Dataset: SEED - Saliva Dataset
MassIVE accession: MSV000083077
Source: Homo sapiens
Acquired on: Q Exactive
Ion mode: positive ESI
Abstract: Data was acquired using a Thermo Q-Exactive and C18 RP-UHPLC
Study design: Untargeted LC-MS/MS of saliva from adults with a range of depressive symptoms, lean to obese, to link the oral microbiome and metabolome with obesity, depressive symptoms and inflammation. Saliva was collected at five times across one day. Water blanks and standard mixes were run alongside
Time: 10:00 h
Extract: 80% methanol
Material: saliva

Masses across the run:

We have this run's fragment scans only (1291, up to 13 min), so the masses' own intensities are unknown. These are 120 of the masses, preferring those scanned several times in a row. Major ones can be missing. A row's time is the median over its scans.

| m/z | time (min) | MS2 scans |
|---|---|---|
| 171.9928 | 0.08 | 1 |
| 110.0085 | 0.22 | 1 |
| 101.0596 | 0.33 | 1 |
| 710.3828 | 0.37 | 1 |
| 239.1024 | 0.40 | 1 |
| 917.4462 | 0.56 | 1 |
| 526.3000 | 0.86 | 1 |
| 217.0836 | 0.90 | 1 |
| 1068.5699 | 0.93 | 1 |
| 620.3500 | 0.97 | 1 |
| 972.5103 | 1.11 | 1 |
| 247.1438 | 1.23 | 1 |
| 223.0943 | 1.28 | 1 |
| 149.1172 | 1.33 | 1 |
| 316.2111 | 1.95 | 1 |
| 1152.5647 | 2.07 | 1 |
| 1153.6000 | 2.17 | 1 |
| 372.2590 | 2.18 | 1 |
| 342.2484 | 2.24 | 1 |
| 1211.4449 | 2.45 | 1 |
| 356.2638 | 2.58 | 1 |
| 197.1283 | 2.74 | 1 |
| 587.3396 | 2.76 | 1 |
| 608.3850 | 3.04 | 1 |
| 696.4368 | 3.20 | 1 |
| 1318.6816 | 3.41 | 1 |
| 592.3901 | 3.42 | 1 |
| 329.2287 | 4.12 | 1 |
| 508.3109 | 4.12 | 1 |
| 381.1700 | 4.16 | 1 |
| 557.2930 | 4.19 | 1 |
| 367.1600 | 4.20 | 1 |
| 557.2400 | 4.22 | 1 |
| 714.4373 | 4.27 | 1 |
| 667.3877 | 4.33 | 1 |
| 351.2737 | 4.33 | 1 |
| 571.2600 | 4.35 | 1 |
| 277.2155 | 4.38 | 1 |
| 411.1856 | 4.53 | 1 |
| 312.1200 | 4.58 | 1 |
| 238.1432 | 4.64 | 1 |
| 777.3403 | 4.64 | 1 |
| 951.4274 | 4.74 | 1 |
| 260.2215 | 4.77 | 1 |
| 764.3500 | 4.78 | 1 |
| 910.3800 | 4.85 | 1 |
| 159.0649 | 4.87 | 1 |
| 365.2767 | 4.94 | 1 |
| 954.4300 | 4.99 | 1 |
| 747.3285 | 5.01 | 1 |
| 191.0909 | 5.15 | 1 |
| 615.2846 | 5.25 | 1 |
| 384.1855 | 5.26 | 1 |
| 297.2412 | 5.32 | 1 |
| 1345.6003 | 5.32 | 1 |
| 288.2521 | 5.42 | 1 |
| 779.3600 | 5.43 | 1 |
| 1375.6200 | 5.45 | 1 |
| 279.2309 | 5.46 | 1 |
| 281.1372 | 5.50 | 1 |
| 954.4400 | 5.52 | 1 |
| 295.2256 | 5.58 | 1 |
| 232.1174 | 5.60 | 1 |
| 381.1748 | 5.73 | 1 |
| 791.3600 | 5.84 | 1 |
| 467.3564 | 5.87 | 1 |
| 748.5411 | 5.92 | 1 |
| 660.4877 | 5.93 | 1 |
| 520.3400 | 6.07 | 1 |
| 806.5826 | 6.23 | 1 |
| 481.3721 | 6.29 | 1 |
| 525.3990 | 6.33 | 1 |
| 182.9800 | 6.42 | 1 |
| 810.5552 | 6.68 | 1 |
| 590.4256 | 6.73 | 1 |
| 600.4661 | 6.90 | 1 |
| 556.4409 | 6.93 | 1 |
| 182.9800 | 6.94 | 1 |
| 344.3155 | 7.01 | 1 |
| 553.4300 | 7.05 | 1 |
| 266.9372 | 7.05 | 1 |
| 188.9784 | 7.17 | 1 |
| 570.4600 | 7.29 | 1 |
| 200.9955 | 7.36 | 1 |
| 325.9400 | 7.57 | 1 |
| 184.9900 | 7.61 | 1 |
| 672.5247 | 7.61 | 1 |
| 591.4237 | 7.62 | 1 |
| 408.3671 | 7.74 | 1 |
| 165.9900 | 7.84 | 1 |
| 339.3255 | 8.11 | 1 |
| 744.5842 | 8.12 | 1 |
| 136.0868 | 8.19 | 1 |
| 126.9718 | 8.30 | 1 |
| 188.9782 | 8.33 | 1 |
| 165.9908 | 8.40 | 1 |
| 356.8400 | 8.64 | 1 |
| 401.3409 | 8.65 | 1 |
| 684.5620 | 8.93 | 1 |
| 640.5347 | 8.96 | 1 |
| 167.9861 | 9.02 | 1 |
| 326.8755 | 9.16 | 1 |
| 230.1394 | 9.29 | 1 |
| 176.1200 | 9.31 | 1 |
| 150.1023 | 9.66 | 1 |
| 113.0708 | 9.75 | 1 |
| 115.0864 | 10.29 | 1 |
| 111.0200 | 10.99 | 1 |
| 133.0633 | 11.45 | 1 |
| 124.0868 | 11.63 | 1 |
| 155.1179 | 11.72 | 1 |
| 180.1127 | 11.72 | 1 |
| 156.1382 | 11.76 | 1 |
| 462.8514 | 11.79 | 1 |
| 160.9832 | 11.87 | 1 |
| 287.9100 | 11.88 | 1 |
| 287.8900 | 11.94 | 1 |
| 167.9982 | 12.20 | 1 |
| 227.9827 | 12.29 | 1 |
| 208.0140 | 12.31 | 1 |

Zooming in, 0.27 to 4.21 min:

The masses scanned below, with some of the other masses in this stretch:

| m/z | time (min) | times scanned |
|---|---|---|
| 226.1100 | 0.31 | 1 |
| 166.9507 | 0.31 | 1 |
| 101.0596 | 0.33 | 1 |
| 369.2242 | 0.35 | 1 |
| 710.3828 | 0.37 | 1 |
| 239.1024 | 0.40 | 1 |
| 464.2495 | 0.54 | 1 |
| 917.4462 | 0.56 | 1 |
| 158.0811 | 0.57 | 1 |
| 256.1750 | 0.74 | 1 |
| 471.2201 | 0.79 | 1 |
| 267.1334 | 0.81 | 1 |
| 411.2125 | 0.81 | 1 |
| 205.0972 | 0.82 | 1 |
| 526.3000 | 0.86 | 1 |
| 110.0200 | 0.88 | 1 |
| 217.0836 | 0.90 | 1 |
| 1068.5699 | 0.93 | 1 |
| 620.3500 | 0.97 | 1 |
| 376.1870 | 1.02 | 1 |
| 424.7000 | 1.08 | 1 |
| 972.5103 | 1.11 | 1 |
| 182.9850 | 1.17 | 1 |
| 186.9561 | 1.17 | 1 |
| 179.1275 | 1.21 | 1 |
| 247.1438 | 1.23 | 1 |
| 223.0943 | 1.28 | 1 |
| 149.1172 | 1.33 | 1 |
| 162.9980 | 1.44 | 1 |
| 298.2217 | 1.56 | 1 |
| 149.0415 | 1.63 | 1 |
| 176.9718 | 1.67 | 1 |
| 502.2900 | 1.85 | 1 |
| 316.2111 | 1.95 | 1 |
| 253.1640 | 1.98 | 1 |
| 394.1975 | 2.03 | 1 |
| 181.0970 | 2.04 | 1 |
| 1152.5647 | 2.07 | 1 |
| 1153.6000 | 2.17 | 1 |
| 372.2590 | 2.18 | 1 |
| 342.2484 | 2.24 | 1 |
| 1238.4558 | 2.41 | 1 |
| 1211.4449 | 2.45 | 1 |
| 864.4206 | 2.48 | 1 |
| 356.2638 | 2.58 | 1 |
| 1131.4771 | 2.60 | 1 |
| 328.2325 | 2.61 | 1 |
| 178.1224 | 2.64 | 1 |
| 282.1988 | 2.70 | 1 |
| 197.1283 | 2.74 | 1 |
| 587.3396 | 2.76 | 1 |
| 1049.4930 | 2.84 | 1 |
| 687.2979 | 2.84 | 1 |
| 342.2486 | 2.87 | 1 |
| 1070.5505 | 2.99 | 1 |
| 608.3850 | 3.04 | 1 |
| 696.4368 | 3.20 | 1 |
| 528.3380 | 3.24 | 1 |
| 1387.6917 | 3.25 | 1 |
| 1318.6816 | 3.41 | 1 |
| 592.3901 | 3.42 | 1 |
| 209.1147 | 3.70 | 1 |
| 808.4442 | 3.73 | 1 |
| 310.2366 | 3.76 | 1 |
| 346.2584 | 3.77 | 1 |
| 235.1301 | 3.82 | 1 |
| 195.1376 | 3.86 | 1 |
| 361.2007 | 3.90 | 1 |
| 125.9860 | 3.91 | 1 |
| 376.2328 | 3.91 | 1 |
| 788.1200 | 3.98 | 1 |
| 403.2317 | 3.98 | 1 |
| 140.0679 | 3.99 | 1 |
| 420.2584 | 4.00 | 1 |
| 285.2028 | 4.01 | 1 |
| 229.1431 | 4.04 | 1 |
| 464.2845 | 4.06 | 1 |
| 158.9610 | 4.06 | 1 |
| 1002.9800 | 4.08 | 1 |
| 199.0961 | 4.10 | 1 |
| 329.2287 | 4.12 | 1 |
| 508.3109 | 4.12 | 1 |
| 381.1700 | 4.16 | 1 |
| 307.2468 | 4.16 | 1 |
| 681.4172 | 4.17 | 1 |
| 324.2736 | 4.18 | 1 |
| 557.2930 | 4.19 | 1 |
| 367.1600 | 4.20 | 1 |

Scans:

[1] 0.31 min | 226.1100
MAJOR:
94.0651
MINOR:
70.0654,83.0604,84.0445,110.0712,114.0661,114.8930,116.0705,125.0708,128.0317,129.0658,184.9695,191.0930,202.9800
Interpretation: Small ions: 110.0712 C5H8N3+, 94.0651 C6H8N+, 83.0604 C4H7N2+, 70.0654 C4H8N+.

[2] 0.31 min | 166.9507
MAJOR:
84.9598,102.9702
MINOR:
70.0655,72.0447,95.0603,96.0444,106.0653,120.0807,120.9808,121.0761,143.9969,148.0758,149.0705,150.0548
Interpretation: Likely inorganic or metal-containing ion.

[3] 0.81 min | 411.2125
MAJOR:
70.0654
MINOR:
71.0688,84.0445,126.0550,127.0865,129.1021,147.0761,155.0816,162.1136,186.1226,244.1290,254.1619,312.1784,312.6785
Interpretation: Small ions: 147.0761 C5H11N2O3+, 129.1021 C6H13N2O+, 127.0865 C6H11N2O+, 70.0654 C4H8N+. Formula candidates: C19H28N6NaO3+, score 0.16.

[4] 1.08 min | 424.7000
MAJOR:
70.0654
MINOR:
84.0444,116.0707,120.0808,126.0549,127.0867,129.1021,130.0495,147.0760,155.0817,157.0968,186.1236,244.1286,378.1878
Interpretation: Small ions: 147.0760 C5H11N2O3+, 129.1021 C6H13N2O+, 127.0867 C6H11N2O+, 126.0549 C6H8NO2+, 120.0808 C8H10N+, 84.0444 C4H6NO+, 70.0654 C4H8N+.

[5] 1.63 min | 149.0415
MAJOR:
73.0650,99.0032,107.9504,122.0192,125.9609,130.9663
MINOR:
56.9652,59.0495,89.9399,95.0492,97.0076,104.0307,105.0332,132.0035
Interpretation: Unassigned.

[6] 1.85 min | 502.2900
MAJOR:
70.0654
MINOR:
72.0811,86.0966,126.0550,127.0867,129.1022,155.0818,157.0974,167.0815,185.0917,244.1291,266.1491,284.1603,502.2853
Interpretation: Small ions: 167.0815 C8H11N2O2+, 155.0818 C7H11N2O2+, 129.1022 C6H13N2O+, 127.0867 C6H11N2O+, 126.0550 C6H8NO2+, 86.0966 C5H12N+, 72.0811 C4H10N+, 70.0654 C4H8N+. Formula candidates: C27H40N3O6+, score 0.16.

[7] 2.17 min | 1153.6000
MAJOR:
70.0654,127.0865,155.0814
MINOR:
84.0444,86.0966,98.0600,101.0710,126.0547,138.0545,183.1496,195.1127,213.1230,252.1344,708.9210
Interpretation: Tentative composition C53H81N14O15+.
Chance of each structure for C53H80N14O15 [M+H]+: CC(C)CC(NC(=O)C1CCCN1C(=O)C(C)NC(=O)C(CC(=O)O)NC(=O)C(CCCCN)NC(=O)C(Cc1ccccc1)NC(=O)C(CO)NC(=O)C(N)Cc1ccc(O)cc1)C(=O)NCC(=O)NC(CCCN=C(N)N)C(=O)O: 22%; other: 78%
Peaks: 252.1344 C12H18N3O3+; 213.1230 C10H17N2O3+; 195.1127 C10H15N2O2+; 183.1496 C10H19N2O+; 155.0814 C7H11N2O2+; 138.0545 C7H8NO2+; 127.0865 C6H11N2O+; 126.0547 C6H8NO2+; 101.0710 C4H9N2O+; 98.0600 C5H8NO+; 86.0966 C5H12N+; 84.0444 C4H6NO+; 70.0654 C4H8N+

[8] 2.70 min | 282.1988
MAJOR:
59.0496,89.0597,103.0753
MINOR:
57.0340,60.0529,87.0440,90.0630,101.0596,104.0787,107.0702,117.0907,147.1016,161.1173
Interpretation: Tentative composition C13H29O6+. What was isolated is the M+1 isotope of that ion.

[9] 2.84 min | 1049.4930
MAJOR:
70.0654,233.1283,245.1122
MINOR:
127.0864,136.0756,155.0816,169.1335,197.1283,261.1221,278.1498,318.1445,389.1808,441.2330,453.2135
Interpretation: Small ions: 169.1335 C9H17N2O+, 155.0816 C7H11N2O2+, 136.0756 C8H10NO+, 70.0654 C4H8N+.

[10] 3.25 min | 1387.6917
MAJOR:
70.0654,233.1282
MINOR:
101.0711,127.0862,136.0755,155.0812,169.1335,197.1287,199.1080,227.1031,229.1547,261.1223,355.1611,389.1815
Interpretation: Small ions: 169.1335 C9H17N2O+, 136.0755 C8H10NO+, 101.0711 C4H9N2O+, 70.0654 C4H8N+.

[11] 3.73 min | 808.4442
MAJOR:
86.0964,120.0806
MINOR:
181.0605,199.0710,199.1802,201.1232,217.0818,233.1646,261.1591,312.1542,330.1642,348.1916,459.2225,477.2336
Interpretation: C38H62N7O12+; most likely C38H61N7O12 as [M+H]+. No structure assigned.
Peaks: 312.1542 C14H22N3O5+; 261.1591 C15H21N2O2+; 233.1646 C14H21N2O+; 217.0818 C8H13N2O5+; 201.1232 C9H17N2O3+; 199.1802 C11H23N2O+; 199.0710 C8H11N2O4+; 181.0605 C8H9N2O3+; 120.0806 C8H10N+; 86.0964 C5H12N+

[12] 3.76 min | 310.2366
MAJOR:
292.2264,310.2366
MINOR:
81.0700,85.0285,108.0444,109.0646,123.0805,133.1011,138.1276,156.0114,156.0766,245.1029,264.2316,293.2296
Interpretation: Composition C18H32NO3+; not identified further. A better scan would help confirm this.
Peaks: 310.2366 C18H32NO3+ precursor; 292.2264 C18H30NO2+ (H2O lost); 138.1276 C9H16N+ (C9H16O3 lost); 108.0444 C6H6NO+; 85.0285 C4H5O2+; 81.0700 C6H9+

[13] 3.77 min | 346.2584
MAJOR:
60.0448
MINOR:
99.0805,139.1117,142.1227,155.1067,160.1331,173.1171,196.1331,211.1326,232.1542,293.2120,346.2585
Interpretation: Tentative composition C18H36NO5+. A better scan would help confirm this.
Peaks: 346.2585 C18H36NO5+ precursor; 232.1542 C11H22NO4+ (C7H14O lost); 173.1171 C9H17O3+ (C9H19NO2 lost); 160.1331 C8H18NO2+ (C10H18O3 lost); 155.1067 C9H15O2+ (C9H21NO3 lost); 60.0448 C2H6NO+

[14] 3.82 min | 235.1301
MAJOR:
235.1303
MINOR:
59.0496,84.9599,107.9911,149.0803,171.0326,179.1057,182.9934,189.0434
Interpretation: Composition C12H20NaO3+; not identified further. Another ion of the same compound would help confirm this.

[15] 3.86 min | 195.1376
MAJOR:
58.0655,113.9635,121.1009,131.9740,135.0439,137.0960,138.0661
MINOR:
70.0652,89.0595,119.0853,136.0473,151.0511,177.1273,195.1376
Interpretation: C12H19O2+; most likely C12H18O2 as [M+H]+. No structure assigned.

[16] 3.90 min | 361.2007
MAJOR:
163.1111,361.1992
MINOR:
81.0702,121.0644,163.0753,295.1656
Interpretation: [M+H]+ of C21H28O5; best candidate, uncertain: Cortisone, CC12CCC(=O)C=C1CCC1C2C(=O)CC2(C)C1CCC2(O)C(=O)CO.
Chance of each structure for C21H28O5 [M+H]+: Cortisone, CC12CCC(=O)C=C1CCC1C2C(=O)CC2(C)C1CCC2(O)C(=O)CO: 64%; C=CC=CCC1C(=O)CC(OC(=O)C2C(C=C(C)C(=O)O)C2(C)C)C1C (in silico): 3%; other: 33%
Peaks: 361.1992 C21H29O5+ precursor; 163.1111 C11H15O+ (C10H14O4 lost); 163.0753 C10H11O2+ (C11H18O3 lost); 121.0644 C8H9O+; 81.0702 C6H9+

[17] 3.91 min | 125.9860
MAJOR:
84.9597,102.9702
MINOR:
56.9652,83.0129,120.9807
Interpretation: Likely calcium adduct ion: CaC3H4NO2+.

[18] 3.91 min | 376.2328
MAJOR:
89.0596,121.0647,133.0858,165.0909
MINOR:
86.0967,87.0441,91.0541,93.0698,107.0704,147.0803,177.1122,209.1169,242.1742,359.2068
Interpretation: Likely OCCOCCOCCOCCOCCOCCOc1ccccc1 (C18H30O7, [M+NH4]+). Likely class: Phenol ethers.
Chance of each structure for C18H30O7 [M+NH4]+: OCCOCCOCCOCCOCCOCCOc1ccccc1: 78%; other: 22%
Peaks: 359.2068 C18H31O7+ (NH3 lost); 242.1742 C13H24NO3+ (C5H10O4 lost); 177.1122 C8H17O4+ (C10H17NO3 lost); 165.0909 C10H13O2+; 133.0858 C6H13O3+; 121.0647 C8H9O+; 93.0698 C7H9+; 89.0596 C4H9O2+

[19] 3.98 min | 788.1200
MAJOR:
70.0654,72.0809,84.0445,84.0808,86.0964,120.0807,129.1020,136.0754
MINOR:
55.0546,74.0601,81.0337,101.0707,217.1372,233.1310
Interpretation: Small ions: 120.0807 C8H10N+, 101.0707 C4H9N2O+, 86.0964 C5H12N+, 84.0808 C5H10N+, 84.0445 C4H6NO+, 81.0337 C5H5O+, 74.0601 C3H8NO+, 72.0809 C4H10N+, 70.0654 C4H8N+, 55.0546 C4H7+.

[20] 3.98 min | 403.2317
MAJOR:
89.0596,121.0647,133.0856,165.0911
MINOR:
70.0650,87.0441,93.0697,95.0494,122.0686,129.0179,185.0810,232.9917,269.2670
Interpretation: Likely OCCOCCOCCOCCOCCOCCOCCOc1ccccc1 (C20H34O8, [M+H]+). Likely class: Phenol ethers.
Chance of each structure for C20H34O8 [M+H]+: OCCOCCOCCOCCOCCOCCOCCOc1ccccc1: 71%; other: 29%
Peaks: 185.0810 C9H13O4+; 165.0911 C10H13O2+; 133.0856 C6H13O3+; 129.0179 C5H5O4+; 121.0647 C8H9O+; 95.0494 C6H7O+; 93.0697 C7H9+; 89.0596 C4H9O2+; 87.0441 C4H7O2+

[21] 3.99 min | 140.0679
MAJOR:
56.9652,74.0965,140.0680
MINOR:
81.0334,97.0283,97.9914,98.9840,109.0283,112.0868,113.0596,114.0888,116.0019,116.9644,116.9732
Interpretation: Tentative composition C5H11NNaO2+. The call may need more than this one scan. Much of the strong signal is not assigned to this ion.

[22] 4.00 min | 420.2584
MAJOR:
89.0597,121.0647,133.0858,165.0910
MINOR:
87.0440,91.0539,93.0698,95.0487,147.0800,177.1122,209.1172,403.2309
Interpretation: Elutes with scan 20, and together they fit one molecule, C20H34O8, as [M+H]+ there and [M+NH4]+ here. Likely OCCOCCOCCOCCOCCOCCOCCOc1ccccc1 (C20H34O8, [M+NH4]+). Likely class: Phenol ethers.
Chance of each structure for C20H34O8 [M+NH4]+: OCCOCCOCCOCCOCCOCCOCCOc1ccccc1: 78%; other: 22%
Peaks: 403.2309 C20H35O8+ (NH3 lost); 209.1172 C12H17O3+; 177.1122 C8H17O4+; 165.0910 C10H13O2+; 147.0800 C10H11O+; 133.0858 C6H13O3+; 121.0647 C8H9O+; 93.0698 C7H9+; 89.0597 C4H9O2+; 87.0440 C4H7O2+

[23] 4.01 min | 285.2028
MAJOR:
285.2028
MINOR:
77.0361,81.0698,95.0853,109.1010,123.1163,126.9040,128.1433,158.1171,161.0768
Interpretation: C14H30NaO4+; most likely C14H30O4 as [M+Na]+. No structure assigned. Another ion of the same compound would help confirm this.
Peaks: 285.2028 C14H30NaO4+ precursor; 123.1163 C9H15+; 109.1010 C8H13+; 95.0853 C7H11+; 81.0698 C6H9+

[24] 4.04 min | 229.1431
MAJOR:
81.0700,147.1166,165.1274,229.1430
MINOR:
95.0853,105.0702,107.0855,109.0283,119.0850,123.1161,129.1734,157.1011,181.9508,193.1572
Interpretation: A weak lead: FA 12:2;O2, C12H20O4, [M+H]+. A better scan would help confirm this.
Peaks: 229.1430 C12H21O4+ precursor; 165.1274 C11H17O+ (CH2O2 + H2O lost); 157.1011 C12H13+; 147.1166 C11H15+; 123.1161 C9H15+ (C3H6O4 lost); 119.0850 C9H11+; 109.0283 C6H5O2+; 107.0855 C8H11+ (C4H10O4 lost); 105.0702 C8H9+; 95.0853 C7H11+ (C5H10O4 lost); 81.0700 C6H9+ (C6H12O4 lost)

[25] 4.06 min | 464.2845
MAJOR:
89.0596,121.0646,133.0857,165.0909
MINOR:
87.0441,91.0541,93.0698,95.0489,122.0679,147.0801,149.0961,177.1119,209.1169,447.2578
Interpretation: [M+NH4]+ of C22H38O9; best candidate, uncertain: OCCOCCOCCOCCOCCOCCOCCOCCOc1ccccc1. Likely class: Phenol ethers.
Chance of each structure for C22H38O9 [M+NH4]+: OCCOCCOCCOCCOCCOCCOCCOCCOc1ccccc1: 68%; other: 32%
Peaks: 447.2578 C22H39O9+ (NH3 lost); 209.1169 C12H17O3+; 177.1119 C8H17O4+; 165.0909 C10H13O2+; 147.0801 C10H11O+; 133.0857 C6H13O3+; 121.0646 C8H9O+; 93.0698 C7H9+; 89.0596 C4H9O2+; 87.0441 C4H7O2+

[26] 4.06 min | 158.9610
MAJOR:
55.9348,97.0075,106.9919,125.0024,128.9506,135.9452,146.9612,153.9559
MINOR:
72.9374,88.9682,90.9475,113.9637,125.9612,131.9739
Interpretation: Likely inorganic or metal-containing ion.

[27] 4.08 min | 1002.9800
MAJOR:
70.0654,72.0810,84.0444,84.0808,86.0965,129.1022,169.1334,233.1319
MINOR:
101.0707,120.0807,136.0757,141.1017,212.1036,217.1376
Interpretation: Small ions: 136.0757 C8H10NO+, 129.1022 C6H13N2O+, 120.0807 C8H10N+, 101.0707 C4H9N2O+, 86.0965 C5H12N+, 84.0808 C5H10N+, 84.0444 C4H6NO+, 72.0810 C4H10N+, 70.0654 C4H8N+.

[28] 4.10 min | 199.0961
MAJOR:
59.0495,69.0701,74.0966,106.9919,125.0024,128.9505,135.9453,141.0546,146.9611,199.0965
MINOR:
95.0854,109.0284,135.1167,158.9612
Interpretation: Composition C10H15O4+; not identified further. A better scan would help confirm this.

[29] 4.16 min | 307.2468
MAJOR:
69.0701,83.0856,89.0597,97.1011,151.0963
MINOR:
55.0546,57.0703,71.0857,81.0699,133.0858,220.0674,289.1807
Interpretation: C16H35O5+; most likely C16H34O5 as [M+H]+. No structure assigned.
Chance of each structure for C16H34O5 [M+H]+: 10-[2-[2-(2-hydroxyethoxy)ethoxy]ethoxy]decan-1-ol, OCCCCCCCCCCOCCOCCOCCO (in silico): 13%; other: 87%
Peaks: 151.0963 C6H15O4+ (C10H20O lost); 133.0858 C6H13O3+ (C10H22O2 lost); 97.1011 C7H13+; 89.0597 C4H9O2+; 83.0856 C6H11+; 81.0699 C6H9+; 69.0701 C5H9+; 57.0703 C4H9+; 55.0546 C4H7+

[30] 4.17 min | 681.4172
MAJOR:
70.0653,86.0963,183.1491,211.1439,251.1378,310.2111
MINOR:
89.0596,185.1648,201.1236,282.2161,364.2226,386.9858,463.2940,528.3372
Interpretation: C33H57N6O9+; most likely C33H56N6O9 as [M+H]+. No structure assigned. Likely class: Carboxylic acids and derivatives.
Peaks: 528.3372 C25H46N5O7+ (C8H11NO2 lost); 463.2940 C26H41NO6+•; 364.2226 C19H30N3O4+; 211.1439 C11H19N2O2+; 185.1648 C10H21N2O+; 183.1491 C10H19N2O+; 86.0963 C5H12N+; 70.0653 C4H8N+

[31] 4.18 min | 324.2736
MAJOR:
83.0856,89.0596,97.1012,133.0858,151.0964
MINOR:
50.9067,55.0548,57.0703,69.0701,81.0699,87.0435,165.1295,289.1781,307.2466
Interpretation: Elutes with scan 29, and the two masses fit one molecule, C16H34O5, as [M+H]+ there and [M+NH4]+ here. So this ion is probably C16H38NO5+.
Chance of each structure for C16H34O5 [M+NH4]+: 10-[2-[2-(2-hydroxyethoxy)ethoxy]ethoxy]decan-1-ol, OCCCCCCCCCCOCCOCCOCCO (in silico): 15%; 1-[2-[2-(2-hydroxyethoxy)ethoxy]ethoxy]decan-2-ol, CCCCCCCCC(O)COCCOCCOCCO: 5%; other: 80%
Peaks: 307.2466 C16H35O5+ (NH3 lost); 151.0964 C6H15O4+ (C10H23NO lost); 133.0858 C6H13O3+; 97.1012 C7H13+; 89.0596 C4H9O2+; 83.0856 C6H11+; 81.0699 C6H9+; 69.0701 C5H9+; 57.0703 C4H9+; 55.0548 C4H7+

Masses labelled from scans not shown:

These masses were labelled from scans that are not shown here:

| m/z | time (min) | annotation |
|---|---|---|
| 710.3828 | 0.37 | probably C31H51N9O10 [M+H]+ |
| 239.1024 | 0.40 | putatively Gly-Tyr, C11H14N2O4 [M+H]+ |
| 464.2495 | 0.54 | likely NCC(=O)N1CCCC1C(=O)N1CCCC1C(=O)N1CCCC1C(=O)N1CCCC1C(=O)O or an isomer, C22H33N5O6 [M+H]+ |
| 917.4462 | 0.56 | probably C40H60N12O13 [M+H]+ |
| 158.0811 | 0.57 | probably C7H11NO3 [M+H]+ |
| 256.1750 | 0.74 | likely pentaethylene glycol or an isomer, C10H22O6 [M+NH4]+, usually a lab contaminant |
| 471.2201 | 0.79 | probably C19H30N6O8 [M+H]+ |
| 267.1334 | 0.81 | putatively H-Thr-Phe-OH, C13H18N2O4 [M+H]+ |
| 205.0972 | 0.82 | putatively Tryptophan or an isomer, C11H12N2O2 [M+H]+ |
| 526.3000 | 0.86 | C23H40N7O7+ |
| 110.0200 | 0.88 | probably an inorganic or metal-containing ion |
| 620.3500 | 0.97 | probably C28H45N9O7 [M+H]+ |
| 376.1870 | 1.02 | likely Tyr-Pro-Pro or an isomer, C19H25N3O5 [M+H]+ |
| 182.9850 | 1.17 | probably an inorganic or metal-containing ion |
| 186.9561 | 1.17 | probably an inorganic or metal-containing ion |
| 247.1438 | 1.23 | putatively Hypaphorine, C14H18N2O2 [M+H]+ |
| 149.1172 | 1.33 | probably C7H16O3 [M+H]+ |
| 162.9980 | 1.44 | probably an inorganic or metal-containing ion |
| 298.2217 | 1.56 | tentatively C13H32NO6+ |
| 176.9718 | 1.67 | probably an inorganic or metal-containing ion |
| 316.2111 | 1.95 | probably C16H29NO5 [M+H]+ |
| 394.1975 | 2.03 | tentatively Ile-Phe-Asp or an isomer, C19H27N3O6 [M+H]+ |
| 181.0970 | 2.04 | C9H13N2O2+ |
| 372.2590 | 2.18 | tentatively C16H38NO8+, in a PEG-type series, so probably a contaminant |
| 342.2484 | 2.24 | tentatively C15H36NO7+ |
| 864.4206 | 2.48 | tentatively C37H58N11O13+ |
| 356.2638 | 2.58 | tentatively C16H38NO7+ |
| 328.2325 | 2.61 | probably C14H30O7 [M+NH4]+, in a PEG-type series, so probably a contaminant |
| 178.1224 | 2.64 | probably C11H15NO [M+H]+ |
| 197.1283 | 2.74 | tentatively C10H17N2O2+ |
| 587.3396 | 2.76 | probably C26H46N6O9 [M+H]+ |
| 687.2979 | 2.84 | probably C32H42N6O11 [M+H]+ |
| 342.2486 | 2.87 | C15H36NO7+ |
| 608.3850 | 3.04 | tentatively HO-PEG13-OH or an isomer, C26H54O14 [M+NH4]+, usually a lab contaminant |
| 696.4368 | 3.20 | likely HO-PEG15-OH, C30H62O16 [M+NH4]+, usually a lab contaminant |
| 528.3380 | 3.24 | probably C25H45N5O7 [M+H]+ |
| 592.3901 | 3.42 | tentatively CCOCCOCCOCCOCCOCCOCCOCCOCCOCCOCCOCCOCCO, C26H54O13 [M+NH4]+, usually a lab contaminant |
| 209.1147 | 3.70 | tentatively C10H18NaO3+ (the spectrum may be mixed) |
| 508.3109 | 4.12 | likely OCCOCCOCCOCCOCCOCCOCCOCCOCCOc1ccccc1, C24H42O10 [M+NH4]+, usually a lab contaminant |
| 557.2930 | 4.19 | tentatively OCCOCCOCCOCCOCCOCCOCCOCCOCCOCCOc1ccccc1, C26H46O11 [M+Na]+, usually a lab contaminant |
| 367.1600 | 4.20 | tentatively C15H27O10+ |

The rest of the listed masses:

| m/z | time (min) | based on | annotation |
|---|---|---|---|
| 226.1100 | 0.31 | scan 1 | unlabelled |
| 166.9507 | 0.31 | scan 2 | probably an inorganic or metal-containing ion |
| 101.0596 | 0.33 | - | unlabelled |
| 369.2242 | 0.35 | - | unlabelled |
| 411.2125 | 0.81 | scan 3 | unlabelled |
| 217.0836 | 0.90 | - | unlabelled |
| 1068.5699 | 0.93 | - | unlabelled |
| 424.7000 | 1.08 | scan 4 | unlabelled |
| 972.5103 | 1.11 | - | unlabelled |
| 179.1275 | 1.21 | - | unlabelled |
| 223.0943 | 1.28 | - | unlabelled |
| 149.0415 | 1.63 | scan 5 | unlabelled |
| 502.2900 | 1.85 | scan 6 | unlabelled |
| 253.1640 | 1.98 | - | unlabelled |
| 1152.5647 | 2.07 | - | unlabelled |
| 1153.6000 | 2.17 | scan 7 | tentatively C53H81N14O15+ |
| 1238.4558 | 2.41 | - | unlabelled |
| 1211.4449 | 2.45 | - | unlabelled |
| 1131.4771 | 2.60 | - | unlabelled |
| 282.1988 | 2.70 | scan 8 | perhaps an isotope peak of C13H29O6+ |
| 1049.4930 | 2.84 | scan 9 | unlabelled |
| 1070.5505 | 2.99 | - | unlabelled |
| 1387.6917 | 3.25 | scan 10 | unlabelled |
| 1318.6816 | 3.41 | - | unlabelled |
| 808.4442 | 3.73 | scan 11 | probably C38H61N7O12 [M+H]+ |
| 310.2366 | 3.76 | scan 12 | probably C18H32NO3+ |
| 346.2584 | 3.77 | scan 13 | tentatively C18H36NO5+ |
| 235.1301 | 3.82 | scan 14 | probably C12H20NaO3+ |
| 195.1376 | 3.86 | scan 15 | probably C12H18O2 [M+H]+ |
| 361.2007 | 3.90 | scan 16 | tentatively Cortisone, C21H28O5 [M+H]+ |
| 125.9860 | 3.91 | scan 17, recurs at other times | probably a calcium adduct ion (perhaps background, or a peak's tail) |
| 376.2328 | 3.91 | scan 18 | likely OCCOCCOCCOCCOCCOCCOc1ccccc1, C18H30O7 [M+NH4]+, usually a lab contaminant |
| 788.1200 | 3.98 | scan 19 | unlabelled |
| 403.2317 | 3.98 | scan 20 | likely OCCOCCOCCOCCOCCOCCOCCOc1ccccc1, C20H34O8 [M+H]+, usually a lab contaminant |
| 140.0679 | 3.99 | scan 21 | tentatively C5H11NNaO2+ (the spectrum may be mixed) |
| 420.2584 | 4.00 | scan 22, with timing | probably [M+NH4]+ of the molecule that gives 403.2317 (likely OCCOCCOCCOCCOCCOCCOCCOc1ccccc1), usually a lab contaminant |
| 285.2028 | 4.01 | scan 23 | probably C14H30O4 [M+Na]+ |
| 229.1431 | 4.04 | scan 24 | tentatively FA 12:2;O2, C12H20O4 [M+H]+ |
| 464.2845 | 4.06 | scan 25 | tentatively OCCOCCOCCOCCOCCOCCOCCOCCOc1ccccc1, C22H38O9 [M+NH4]+, usually a lab contaminant |
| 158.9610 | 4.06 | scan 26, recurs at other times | probably an inorganic or metal-containing ion (perhaps background, or a peak's tail) |
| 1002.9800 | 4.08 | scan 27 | unlabelled |
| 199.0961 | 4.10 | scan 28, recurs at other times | probably C10H15O4+ (perhaps background, or a peak's tail) |
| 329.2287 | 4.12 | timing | probably [M+Na]+ of the molecule that gives 307.2468 (C16H34O5), in a PEG-type series, so probably a contaminant |
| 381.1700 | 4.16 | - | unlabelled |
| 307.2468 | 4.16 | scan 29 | probably C16H34O5 [M+H]+, in a PEG-type series, so probably a contaminant |
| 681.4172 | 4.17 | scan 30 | probably C33H56N6O9 [M+H]+ |
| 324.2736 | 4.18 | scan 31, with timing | probably [M+NH4]+ of the molecule that gives 307.2468 (C16H34O5), in a PEG-type series, so probably a contaminant |

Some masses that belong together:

- At 3.98 min, 2 masses probably come from one molecule, likely OCCOCCOCCOCCOCCOCCOCCOc1ccccc1 (C20H34O8), usually a lab contaminant: 403.2317 [M+H]+ and 420.2584 [M+NH4]+.
- At 4.16 min, 3 masses probably come from one molecule, C16H34O5, in a PEG-type series, so probably a contaminant: 307.2468 [M+H]+, 329.2287 [M+Na]+ and 324.2736 [M+NH4]+.